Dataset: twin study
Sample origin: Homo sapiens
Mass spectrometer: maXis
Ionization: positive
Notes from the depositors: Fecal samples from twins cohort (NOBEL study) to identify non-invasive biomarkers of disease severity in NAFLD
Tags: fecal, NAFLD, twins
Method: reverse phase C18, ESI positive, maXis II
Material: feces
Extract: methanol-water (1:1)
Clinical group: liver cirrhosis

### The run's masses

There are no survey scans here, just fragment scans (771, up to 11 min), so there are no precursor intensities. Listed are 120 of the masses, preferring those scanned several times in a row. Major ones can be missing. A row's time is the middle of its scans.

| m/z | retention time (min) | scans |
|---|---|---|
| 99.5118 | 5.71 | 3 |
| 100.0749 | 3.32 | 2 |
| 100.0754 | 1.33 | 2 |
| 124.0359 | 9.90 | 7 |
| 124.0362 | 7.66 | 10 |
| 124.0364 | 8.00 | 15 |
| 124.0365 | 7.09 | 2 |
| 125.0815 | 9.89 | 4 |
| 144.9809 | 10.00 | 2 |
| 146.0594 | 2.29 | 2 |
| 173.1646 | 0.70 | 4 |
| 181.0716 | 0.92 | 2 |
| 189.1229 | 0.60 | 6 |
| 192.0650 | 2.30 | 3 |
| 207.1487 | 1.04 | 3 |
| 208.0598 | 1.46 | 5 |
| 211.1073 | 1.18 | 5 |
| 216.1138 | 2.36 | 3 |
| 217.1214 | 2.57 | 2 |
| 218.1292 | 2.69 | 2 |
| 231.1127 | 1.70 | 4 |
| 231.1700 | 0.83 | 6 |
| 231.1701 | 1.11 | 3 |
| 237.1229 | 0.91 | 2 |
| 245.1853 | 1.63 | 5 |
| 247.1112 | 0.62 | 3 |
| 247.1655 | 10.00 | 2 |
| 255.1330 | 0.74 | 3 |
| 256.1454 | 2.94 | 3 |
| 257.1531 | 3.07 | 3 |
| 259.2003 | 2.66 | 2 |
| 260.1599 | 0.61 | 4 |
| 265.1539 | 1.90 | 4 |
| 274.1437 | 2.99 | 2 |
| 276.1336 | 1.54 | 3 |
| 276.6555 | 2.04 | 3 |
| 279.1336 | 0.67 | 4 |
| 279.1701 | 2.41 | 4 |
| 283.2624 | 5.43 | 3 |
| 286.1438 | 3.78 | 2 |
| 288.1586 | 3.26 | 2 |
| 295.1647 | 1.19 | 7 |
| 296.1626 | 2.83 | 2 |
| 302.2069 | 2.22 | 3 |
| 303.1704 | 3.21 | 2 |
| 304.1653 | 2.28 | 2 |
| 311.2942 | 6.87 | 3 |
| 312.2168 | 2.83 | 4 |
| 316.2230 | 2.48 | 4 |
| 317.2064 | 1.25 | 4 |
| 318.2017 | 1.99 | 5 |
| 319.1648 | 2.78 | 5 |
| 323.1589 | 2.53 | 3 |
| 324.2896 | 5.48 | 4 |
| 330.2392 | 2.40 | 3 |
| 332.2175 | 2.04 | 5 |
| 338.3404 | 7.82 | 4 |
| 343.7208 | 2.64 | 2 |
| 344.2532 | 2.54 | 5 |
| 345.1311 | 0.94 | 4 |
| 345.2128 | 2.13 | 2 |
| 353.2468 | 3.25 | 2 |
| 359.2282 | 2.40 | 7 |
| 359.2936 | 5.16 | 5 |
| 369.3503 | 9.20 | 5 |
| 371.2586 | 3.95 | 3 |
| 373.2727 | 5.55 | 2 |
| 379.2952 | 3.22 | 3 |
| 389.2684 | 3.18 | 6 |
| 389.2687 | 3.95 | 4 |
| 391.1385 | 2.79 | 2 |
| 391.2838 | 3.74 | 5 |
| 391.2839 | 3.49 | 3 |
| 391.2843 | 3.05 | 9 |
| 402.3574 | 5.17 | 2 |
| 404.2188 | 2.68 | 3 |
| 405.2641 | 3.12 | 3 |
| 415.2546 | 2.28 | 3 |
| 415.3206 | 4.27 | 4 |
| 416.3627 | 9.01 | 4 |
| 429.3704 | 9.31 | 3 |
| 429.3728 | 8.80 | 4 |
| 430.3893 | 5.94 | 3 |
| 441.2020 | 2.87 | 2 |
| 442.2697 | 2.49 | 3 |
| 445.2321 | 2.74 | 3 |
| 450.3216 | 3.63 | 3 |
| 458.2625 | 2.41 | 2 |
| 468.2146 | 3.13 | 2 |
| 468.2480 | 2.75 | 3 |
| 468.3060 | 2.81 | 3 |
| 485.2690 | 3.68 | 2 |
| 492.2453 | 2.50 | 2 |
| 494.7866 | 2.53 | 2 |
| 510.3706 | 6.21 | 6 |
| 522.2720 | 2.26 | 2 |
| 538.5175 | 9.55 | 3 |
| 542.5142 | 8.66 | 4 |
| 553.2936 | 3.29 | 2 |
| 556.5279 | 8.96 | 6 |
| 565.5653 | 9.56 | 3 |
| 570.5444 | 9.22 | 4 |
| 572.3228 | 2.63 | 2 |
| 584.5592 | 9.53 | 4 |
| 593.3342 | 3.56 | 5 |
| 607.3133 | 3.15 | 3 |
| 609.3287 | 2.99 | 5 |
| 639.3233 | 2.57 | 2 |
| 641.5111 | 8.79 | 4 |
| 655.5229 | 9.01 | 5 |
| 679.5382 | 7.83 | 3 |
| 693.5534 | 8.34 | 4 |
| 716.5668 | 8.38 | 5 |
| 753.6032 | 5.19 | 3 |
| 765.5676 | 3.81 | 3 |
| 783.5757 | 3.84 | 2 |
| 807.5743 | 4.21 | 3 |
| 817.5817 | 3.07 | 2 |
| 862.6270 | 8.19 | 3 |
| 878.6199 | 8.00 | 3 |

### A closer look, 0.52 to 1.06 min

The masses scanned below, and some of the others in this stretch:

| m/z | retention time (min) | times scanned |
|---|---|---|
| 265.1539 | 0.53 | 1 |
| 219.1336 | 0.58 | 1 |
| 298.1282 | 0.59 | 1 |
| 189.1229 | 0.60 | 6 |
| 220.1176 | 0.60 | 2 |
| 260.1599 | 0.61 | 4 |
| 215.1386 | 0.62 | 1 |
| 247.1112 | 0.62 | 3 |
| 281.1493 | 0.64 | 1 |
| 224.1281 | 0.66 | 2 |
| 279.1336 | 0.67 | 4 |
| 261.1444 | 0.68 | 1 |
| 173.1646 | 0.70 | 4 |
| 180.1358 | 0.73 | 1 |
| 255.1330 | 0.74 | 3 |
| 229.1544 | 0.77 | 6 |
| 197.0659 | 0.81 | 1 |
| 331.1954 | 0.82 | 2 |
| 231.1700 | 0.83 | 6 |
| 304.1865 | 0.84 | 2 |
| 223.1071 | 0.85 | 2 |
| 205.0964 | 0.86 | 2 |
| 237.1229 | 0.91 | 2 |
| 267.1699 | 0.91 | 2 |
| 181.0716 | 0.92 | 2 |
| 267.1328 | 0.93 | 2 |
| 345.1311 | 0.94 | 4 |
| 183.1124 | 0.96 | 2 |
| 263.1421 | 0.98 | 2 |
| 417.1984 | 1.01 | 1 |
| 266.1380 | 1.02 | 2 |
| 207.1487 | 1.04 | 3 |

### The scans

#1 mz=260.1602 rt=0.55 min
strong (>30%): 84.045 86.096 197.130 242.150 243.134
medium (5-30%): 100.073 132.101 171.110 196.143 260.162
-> Likely formula C11H21N3O4 ([M+H]+, ion C11H22N3O4+). Confidence 0.94. Likely class: Carboxylic acids and derivatives.
Candidates for C11H21N3O4 [M+H]+, with the chance of each: 10% Gln-Ile, CCC(C)C(NC(=O)C(N)CCC(N)=O)C(=O)O; 6% Gln-Leu, CC(C)CC(NC(=O)C(N)CCC(N)=O)C(=O)O; 84% not listed
Fragment ions: 84.045 C4H6NO+; 86.096 C5H12N+; 132.101 C6H14NO2+; 196.143 C10H18N3O+; 242.150 C11H20N3O3+; 243.134 C11H19N2O4+; 260.162 C11H22N3O4+ precursor

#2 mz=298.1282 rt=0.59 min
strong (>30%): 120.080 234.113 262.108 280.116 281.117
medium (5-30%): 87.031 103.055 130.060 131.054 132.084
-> Likely formula C14H19NO6 ([M+H]+, ion C14H20NO6+). Confidence 0.92. Likely class: Carboxylic acids and derivatives.
Candidates for C14H19NO6 [M+H]+, with the chance of each: 24% O=C(O)C(Cc1ccccc1)NCC1(O)OCC(O)C1O; 19% O=C(O)C(Cc1ccccc1)NCC(=O)C(O)C(O)CO; 57% not listed
Fragment ions: 103.055 C8H7+; 120.080 C8H10N+; 234.113 C13H16NO3+; 262.108 C14H16NO4+; 280.116 C14H18NO5+

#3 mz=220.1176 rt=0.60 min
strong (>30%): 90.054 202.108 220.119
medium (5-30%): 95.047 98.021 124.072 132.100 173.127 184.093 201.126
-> [M+H]+ of C9H17NO5; best candidate, uncertain: pantothenic acid, CC(C)(CO)C(O)C(=O)NCCC(=O)O.

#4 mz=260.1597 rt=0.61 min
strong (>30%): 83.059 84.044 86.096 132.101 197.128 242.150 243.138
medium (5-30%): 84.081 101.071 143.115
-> Likely formula C11H21N3O4 ([M+H]+, ion C11H22N3O4+). Confidence 0.94. Likely class: Carboxylic acids and derivatives.
Candidates for C11H21N3O4 [M+H]+, with the chance of each: 10% Gln-Ile, CCC(C)C(NC(=O)C(N)CCC(N)=O)C(=O)O; 6% Gln-Leu, CC(C)CC(NC(=O)C(N)CCC(N)=O)C(=O)O; 84% not listed
Fragment ions: 84.044 C4H6NO+; 84.081 C5H10N+; 86.096 C5H12N+; 101.071 C4H9N2O+; 132.101 C6H14NO2+; 197.128 C10H17N2O2+; 242.150 C11H20N3O3+

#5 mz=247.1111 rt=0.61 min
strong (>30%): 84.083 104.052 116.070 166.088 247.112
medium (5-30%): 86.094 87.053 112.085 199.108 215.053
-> Neutral losses: CH4S to 199.108. Small ions: 116.070 C5H10NO2+.

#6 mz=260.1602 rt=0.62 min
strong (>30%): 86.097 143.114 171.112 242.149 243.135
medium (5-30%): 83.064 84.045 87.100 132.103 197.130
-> Likely formula C11H21N3O4 ([M+H]+, ion C11H22N3O4+).

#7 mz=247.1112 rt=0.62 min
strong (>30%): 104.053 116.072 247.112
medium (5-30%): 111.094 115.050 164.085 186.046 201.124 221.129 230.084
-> Best ion formula, uncertain: C10H19N2O3S+. Confidence 0.67. Likely class: Carboxylic acids and derivatives.
Candidates for C10H18N2O3S [M+H]+, with the chance of each: 40% Methionylproline, CSCCC(N)C(=O)N1CCCC1C(=O)O; 60% not listed
Fragment ions: 104.053 C4H10NS+; 115.050 C4H7N2O2+; 186.046 C7H10N2O2S+•; 201.124 C9H17N2O3+; 230.084 C10H16NO3S+; 247.112 C10H19N2O3S+ precursor

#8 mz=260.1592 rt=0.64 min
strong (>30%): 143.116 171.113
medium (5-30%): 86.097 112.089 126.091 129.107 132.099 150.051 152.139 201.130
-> Ion formula C11H22N3O4+; adduct and structure open. This scan alone may not settle the call. Confidence 0.95.
Candidates, with the chance of each: 12% Pyroglutamylleucine, CC(C)CC(NC(=O)C1CCC(=O)N1)C(=O)O as [M+NH4]+; 4% CC(C)CC(NC(=O)CCC(N)C(N)=O)C(=O)O as [M+H]+ (in silico); 84% not listed
Fragment ions: 86.097 C5H12N+; 126.091 C7H12NO+; 143.116 C7H15N2O+; 150.051 C3H8N3O4+; 171.113 C8H15N2O2+

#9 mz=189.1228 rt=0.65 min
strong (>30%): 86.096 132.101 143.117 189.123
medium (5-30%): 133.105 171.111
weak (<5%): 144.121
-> Likely formula C8H16N2O3 ([M+H]+, ion C8H17N2O3+). Confidence 0.95. Likely class: Carboxylic acids and derivatives.
Candidates for C8H16N2O3 [M+H]+, with the chance of each: 15% Gly-Ile, CCC(C)C(NC(=O)CN)C(=O)O; 12% Gly-Leu, CC(C)CC(NC(=O)CN)C(=O)O; 73% not listed
Fragment ions: 86.096 C5H12N+; 132.101 C6H14NO2+; 143.117 C7H15N2O+; 171.111 C8H15N2O2+; 189.123 C8H17N2O3+ precursor

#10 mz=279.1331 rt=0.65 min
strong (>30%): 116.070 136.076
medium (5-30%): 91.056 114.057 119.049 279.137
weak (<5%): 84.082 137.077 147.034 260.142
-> Formula C14H18N2O4, ion [M+H]+. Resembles tyrosyl-proline (C1CCC(C(=O)O)N1C(=O)C(N)Cc1ccc(O)cc1) but not peak for peak; possibly an isomer. (Organic acids and derivatives > Carboxylic acids and derivatives).
Fragment ions: 84.082 C5H10N+; 116.070 C5H10NO2+; 119.049 C8H7O+; 136.076 C8H10NO+

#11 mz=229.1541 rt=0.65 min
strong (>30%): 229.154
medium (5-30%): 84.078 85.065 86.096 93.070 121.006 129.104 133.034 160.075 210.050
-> Ion formula C11H21N2O3+; adduct and structure open. This scan alone may not settle the call.

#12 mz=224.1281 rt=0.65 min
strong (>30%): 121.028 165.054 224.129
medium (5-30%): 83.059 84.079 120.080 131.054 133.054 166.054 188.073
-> Likely formula C12H18NO3 ([M]+, ion C12H18NO3+). Confidence 0.74.
Candidates for C12H18NO3 [M]+, with the chance of each: 30% 4-Hydroxybenzoylcholine, C[N+](C)(C)CCOC(=O)c1ccc(O)cc1; 70% not listed
Fragment ions: 84.079 C5H10N+; 120.080 C8H10N+; 121.028 C7H5O2+; 165.054 C9H9O3+; 224.129 C12H18NO3+ precursor

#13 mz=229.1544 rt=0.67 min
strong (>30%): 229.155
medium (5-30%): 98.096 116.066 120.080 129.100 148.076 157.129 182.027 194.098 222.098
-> Best ion formula, uncertain: C11H21N2O3+.

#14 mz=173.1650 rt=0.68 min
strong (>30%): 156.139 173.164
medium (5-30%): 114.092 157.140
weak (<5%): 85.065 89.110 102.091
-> Ion formula C9H21N2O+; adduct and structure open. This scan alone may not settle the call.

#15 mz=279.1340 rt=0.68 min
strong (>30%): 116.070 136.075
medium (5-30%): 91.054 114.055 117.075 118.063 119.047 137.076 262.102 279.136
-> [M+H]+ of C14H18N2O4; probably tyrosyl-proline, NC(Cc1ccc(O)cc1)C(=O)N1CCCC1C(=O)O or a near isomer. Confidence 0.76. Likely class: Carboxylic acids and derivatives.
Fragment ions: 91.054 C7H7+; 114.055 C5H8NO2+; 116.070 C5H10NO2+; 136.075 C8H10NO+; 279.136 C14H19N2O4+ precursor

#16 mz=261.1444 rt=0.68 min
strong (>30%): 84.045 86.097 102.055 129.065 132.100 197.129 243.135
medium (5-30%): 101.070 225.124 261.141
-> Likely formula C11H20N2O5 ([M+H]+, ion C11H21N2O5+). Confidence 0.94. Likely class: Carboxylic acids and derivatives.
Candidates for C11H20N2O5 [M+H]+, with the chance of each: 18% Glu-Leu, CC(C)CC(NC(=O)C(N)CCC(=O)O)C(=O)O; 10% glutamylisoleucine, CCC(C)C(NC(=O)C(N)CCC(=O)O)C(=O)O; 72% not listed
Fragment ions: 84.045 C4H6NO+; 86.097 C5H12N+; 101.070 C4H9N2O+; 102.055 C4H8NO2+; 129.065 C5H9N2O2+; 132.100 C6H14NO2+; 197.129 C10H17N2O2+; 225.124 C11H17N2O3+; 243.135 C11H19N2O4+; 261.141 C11H21N2O5+ precursor

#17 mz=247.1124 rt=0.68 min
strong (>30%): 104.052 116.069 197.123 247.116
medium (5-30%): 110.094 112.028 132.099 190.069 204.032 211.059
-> No confident match or formula.

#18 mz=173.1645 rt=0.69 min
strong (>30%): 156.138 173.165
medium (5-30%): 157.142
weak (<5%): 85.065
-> Likely formula C9H20N2O ([M+H]+, ion C9H21N2O+). Confidence 1.00.
Fragment ions: 85.065 C5H9O+; 156.138 C9H18NO+; 173.165 C9H21N2O+ precursor

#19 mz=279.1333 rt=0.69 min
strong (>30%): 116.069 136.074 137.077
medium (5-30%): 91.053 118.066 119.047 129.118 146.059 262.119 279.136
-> Tentatively tyrosyl-proline, NC(Cc1ccc(O)cc1)C(=O)N1CCCC1C(=O)O or a related isomer (C14H18N2O4, [M+H]+). Confidence 0.66. Likely class: Carboxylic acids and derivatives.
Candidates for C14H18N2O4 [M+H]+, with the chance of each: 24% tyrosyl-proline, NC(Cc1ccc(O)cc1)C(=O)N1CCCC1C(=O)O; 76% not listed
Fragment ions: 91.053 C7H7+; 116.069 C5H10NO2+; 118.066 C8H8N+; 136.074 C8H10NO+; 146.059 C9H8NO+; 279.136 C14H19N2O4+ precursor

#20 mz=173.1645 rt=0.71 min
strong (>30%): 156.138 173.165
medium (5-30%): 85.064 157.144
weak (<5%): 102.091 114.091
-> Likely formula C9H20N2O ([M+H]+, ion C9H21N2O+). Confidence 1.00.
Fragment ions: 85.064 C5H9O+; 156.138 C9H18NO+; 173.165 C9H21N2O+ precursor

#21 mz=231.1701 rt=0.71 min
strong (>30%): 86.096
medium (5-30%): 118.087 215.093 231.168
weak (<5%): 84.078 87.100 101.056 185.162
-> Likely formula C11H22N2O3 ([M+H]+, ion C11H23N2O3+). Confidence 0.92. Likely class: Carboxylic acids and derivatives. This scan alone may not settle the call.
Fragment ions: 86.096 C5H12N+; 118.087 C5H12NO2+; 231.168 C11H23N2O3+ precursor

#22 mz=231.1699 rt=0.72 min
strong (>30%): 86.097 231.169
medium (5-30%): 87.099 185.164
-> Tentatively H-Ile-Val-OH, CCC(C)C(N)C(=O)NC(C(=O)O)C(C)C or a related isomer (C11H22N2O3, [M+H]+). Confidence 0.52. Likely class: Carboxylic acids and derivatives.
Fragment ions: 86.097 C5H12N+; 185.164 C10H21N2O+; 231.169 C11H23N2O3+ precursor

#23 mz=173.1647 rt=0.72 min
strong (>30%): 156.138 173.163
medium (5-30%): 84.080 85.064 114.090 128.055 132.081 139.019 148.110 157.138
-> Likely formula C9H20N2O ([M+H]+, ion C9H21N2O+). This scan alone may not settle the call. Confidence 0.93.
Fragment ions: 84.080 C5H10N+; 85.064 C5H9O+; 114.090 C6H12NO+; 156.138 C9H18NO+; 173.163 C9H21N2O+ precursor

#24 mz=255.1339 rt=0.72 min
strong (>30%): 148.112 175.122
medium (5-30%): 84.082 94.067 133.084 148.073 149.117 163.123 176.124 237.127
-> [M+H]+ of C12H18N2O4; best candidate, uncertain: pyrraline, NC(CCCCn1c(C=O)ccc1CO)C(=O)O. Confidence 0.51.
Candidates for C12H18N2O4 [M+H]+, with the chance of each: 51% pyrraline, NC(CCCCn1c(C=O)ccc1CO)C(=O)O; 49% not listed
Fragment ions: 148.112 C10H14N+; 163.123 C10H15N2+; 175.122 C11H15N2+

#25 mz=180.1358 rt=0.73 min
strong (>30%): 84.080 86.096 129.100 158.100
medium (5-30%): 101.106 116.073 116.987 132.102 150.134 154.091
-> Small ions: 132.102 C6H14NO2+, 86.096 C5H12N+, 84.080 C5H10N+.

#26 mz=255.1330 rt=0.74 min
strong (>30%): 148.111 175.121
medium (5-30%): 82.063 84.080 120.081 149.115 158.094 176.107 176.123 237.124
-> [M+H]+ of C12H18N2O4; best candidate, uncertain: pyrraline, NC(CCCCn1c(C=O)ccc1CO)C(=O)O. Confidence 0.67. Likely class: Carboxylic acids and derivatives.
Candidates for C12H18N2O4 [M+H]+, with the chance of each: 67% pyrraline, NC(CCCCn1c(C=O)ccc1CO)C(=O)O; 4% NC(CCCCc1cc(CO)[nH]c1C=O)C(=O)O; 29% not listed
Fragment ions: 84.080 C5H10N+; 120.081 C8H10N+; 148.111 C10H14N+; 175.121 C11H15N2+; 176.107 C11H14NO+; 237.124 C12H17N2O3+

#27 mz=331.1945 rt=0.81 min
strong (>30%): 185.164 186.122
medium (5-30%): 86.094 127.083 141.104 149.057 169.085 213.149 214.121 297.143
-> Best ion formula, uncertain: C14H27N4O5+. This scan alone may not settle the call. Confidence 0.56.
Fragment ions: 149.057 C7H7N3O+•; 169.085 C9H13O3+; 185.164 C10H21N2O+; 186.122 C8H16N3O2+; 213.149 C12H21O3+; 214.121 C12H14N4+•

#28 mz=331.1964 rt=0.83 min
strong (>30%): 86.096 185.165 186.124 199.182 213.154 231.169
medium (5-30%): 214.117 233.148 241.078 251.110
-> Likely formula C14H26N4O5 ([M+H]+, ion C14H27N4O5+). This scan alone may not settle the call. Confidence 0.89.
Fragment ions: 86.096 C5H12N+; 185.165 C10H21N2O+; 186.124 C8H16N3O2+; 214.117 C9H16N3O3+; 231.169 C11H23N2O3+; 233.148 C10H21N2O4+

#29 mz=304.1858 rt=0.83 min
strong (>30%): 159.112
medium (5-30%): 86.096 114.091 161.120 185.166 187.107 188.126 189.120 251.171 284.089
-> Small ions: 86.096 C5H12N+. Candidate ion formulas, none certain: C13H26N3O5+, score 0.25.

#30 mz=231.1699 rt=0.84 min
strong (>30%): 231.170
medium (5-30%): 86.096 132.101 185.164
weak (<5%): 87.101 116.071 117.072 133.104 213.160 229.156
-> Ion formula C11H23N2O3+; adduct and structure open. Confidence 1.00. Likely class: Carboxylic acids and derivatives.
Fragment ions: 86.096 C5H12N+; 116.071 C5H10NO2+; 132.101 C6H14NO2+; 185.164 C10H21N2O+; 213.160 C11H21N2O2+; 231.170 C11H23N2O3+ precursor

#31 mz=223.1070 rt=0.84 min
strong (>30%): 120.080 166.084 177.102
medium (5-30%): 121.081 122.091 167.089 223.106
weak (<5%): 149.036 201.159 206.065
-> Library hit: Glycyl-L-phenylalanine; C11H14N2O3; [M+H]+; NCC(=O)NC(Cc1ccccc1)C(=O)O. (Organic acids and derivatives / Carboxylic acids and derivatives).
Fragment ions: 120.080 C8H10N+ phenylalanine immonium; 166.084 C9H12NO2+; 177.102 C10H13N2O+; 223.106 C11H15N2O3+ precursor

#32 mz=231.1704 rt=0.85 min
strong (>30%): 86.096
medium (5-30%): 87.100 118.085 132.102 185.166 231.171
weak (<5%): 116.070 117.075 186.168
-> Ion formula C11H23N2O3+; adduct and structure open. Confidence 1.00. Likely class: Carboxylic acids and derivatives.
Fragment ions: 86.096 C5H12N+; 118.085 C5H12NO2+; 132.102 C6H14NO2+; 185.166 C10H21N2O+; 231.171 C11H23N2O3+ precursor

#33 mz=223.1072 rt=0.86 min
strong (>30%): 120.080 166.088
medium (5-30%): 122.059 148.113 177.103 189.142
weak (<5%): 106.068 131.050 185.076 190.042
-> Putatively Glycyl-L-phenylalanine (C11H14N2O3, [M+H]+): NCC(=O)NC(Cc1ccccc1)C(=O)O. Compound class: Organic acids and derivatives > Carboxylic acids and derivatives.
Fragment ions: 120.080 C8H10N+ phenylalanine immonium; 177.103 C10H13N2O+

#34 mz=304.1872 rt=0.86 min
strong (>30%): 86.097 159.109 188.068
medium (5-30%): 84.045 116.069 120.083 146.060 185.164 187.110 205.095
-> Small ions: 116.069 C5H10NO2+, 86.097 C5H12N+, 84.045 C4H6NO+.

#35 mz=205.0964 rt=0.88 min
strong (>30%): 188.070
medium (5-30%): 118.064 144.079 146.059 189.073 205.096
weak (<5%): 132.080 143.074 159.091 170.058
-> Neutral formula C11H12N2O2 ([M+H]+); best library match Tryptophan, SMILES NC(Cc1c[nH]c2ccccc12)C(=O)O. The isomer O=C(O)CNCc1c[nH]c2ccccc12 fits about as well. Class: Organoheterocyclic compounds / Indoles and derivatives.
Fragment ions: 118.064 C8H8N+; 132.080 C9H10N+; 144.079 C10H10N+; 146.059 C9H8NO+; 159.091 C10H11N2+; 170.058 C11H8NO+; 188.070 C11H10NO2+; 205.096 C11H13N2O2+ precursor

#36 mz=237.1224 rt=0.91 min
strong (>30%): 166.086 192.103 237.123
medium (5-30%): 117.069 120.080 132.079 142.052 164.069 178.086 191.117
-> Likely formula C12H16N2O3 ([M+H]+, ion C12H17N2O3+). Confidence 0.94. Likely class: Carboxylic acids and derivatives.
Candidates for C12H16N2O3 [M+H]+, with the chance of each: 24% Ala-phe, CC(N)C(=O)NC(Cc1ccccc1)C(=O)O; 4% beta-Ala-Phe, NCCC(=O)NC(Cc1ccccc1)C(=O)O; 72% not listed
Fragment ions: 117.069 C9H9+; 120.080 C8H10N+; 142.052 C9H6N2+•; 164.069 C9H10NO2+; 166.086 C9H12NO2+; 178.086 C10H12NO2+; 191.117 C11H15N2O+; 237.123 C12H17N2O3+ precursor

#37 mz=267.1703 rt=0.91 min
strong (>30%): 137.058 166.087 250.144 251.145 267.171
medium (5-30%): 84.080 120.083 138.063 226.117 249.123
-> Likely formula C14H22N2O3 ([M+H]+, ion C14H23N2O3+).

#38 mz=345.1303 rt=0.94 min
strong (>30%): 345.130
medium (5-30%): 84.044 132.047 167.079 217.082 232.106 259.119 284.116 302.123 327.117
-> Neutral losses: HNCO to 302.123. Small ions: 84.044 C4H6NO+. Candidate ion formulas, none certain: C15H25N2O3S2+, score 0.11.

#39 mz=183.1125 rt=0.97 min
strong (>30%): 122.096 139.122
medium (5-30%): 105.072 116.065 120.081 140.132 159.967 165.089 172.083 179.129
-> Likely formula C9H14N2O2 ([M+H]+, ion C9H15N2O2+). Confidence 0.93.
Candidates for C9H14N2O2 [M+H]+, with the chance of each: 34% AR-R17779, O=C1NCC2(CN3CCC2CC3)O1; 66% not listed
Fragment ions: 120.081 C8H10N+; 122.096 C8H12N+; 139.122 C8H15N2+

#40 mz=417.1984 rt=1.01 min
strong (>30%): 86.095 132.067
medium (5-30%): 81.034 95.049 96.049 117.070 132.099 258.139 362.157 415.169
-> Small ions: 117.070 C9H9+, 86.095 C5H12N+, 81.034 C5H5O+.

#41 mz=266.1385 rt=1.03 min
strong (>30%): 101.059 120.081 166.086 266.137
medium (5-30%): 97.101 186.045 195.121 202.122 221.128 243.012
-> Best ion formula, uncertain: C14H20NO4+. Confidence 0.80. Likely class: Carboxylic acids and derivatives.
Fragment ions: 97.101 C7H13+; 101.059 C5H9O2+; 120.081 C8H10N+; 166.086 C9H12NO2+; 202.122 C13H16NO+; 266.137 C14H20NO4+ precursor

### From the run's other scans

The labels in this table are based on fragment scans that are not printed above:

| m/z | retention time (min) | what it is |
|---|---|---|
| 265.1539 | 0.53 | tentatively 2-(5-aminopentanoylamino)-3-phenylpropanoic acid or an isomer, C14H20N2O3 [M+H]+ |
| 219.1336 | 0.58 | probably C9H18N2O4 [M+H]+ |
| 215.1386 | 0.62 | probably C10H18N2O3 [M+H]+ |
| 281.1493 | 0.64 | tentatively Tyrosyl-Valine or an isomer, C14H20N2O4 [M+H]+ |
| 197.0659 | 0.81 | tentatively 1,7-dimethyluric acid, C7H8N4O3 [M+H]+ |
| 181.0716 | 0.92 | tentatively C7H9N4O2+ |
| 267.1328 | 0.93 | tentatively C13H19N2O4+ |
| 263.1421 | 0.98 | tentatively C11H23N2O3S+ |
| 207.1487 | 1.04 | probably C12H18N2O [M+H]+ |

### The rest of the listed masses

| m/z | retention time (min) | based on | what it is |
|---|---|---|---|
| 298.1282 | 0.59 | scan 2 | probably C14H19NO6 [M+H]+ |
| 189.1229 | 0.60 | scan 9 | probably C8H16N2O3 [M+H]+ |
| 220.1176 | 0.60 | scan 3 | tentatively pantothenic acid, C9H17NO5 [M+H]+ |
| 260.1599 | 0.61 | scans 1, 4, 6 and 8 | probably C11H21N3O4 [M+H]+ |
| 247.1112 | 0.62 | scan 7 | tentatively C10H19N2O3S+ |
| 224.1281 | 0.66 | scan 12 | probably C12H18NO3 [M]+ |
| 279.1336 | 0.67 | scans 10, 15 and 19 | likely tyrosyl-proline or an isomer, C14H18N2O4 [M+H]+ |
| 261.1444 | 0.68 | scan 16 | probably C11H20N2O5 [M+H]+ |
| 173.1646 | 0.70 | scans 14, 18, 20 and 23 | probably C9H20N2O [M+H]+ |
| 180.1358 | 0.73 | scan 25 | unknown |
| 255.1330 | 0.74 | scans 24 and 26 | tentatively pyrraline, C12H18N2O4 [M+H]+ |
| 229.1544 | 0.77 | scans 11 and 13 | probably C11H21N2O3+ |
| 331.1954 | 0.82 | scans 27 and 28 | probably C14H26N4O5 [M+H]+ |
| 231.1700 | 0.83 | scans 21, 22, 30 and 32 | tentatively H-Ile-Val-OH or an isomer, C11H22N2O3 [M+H]+ |
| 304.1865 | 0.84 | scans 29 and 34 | unknown |
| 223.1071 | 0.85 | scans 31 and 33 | putatively Glycyl-L-phenylalanine, C11H14N2O3 [M+H]+ |
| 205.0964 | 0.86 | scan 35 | putatively Tryptophan or an isomer, C11H12N2O2 [M+H]+ |
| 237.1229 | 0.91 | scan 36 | probably C12H16N2O3 [M+H]+ |
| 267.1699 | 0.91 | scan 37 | probably C14H22N2O3 [M+H]+ |
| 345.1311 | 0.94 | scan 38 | unknown |
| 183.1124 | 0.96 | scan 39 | probably C9H14N2O2 [M+H]+ |
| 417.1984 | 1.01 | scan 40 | unknown |
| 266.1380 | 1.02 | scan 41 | tentatively C14H20NO4+ |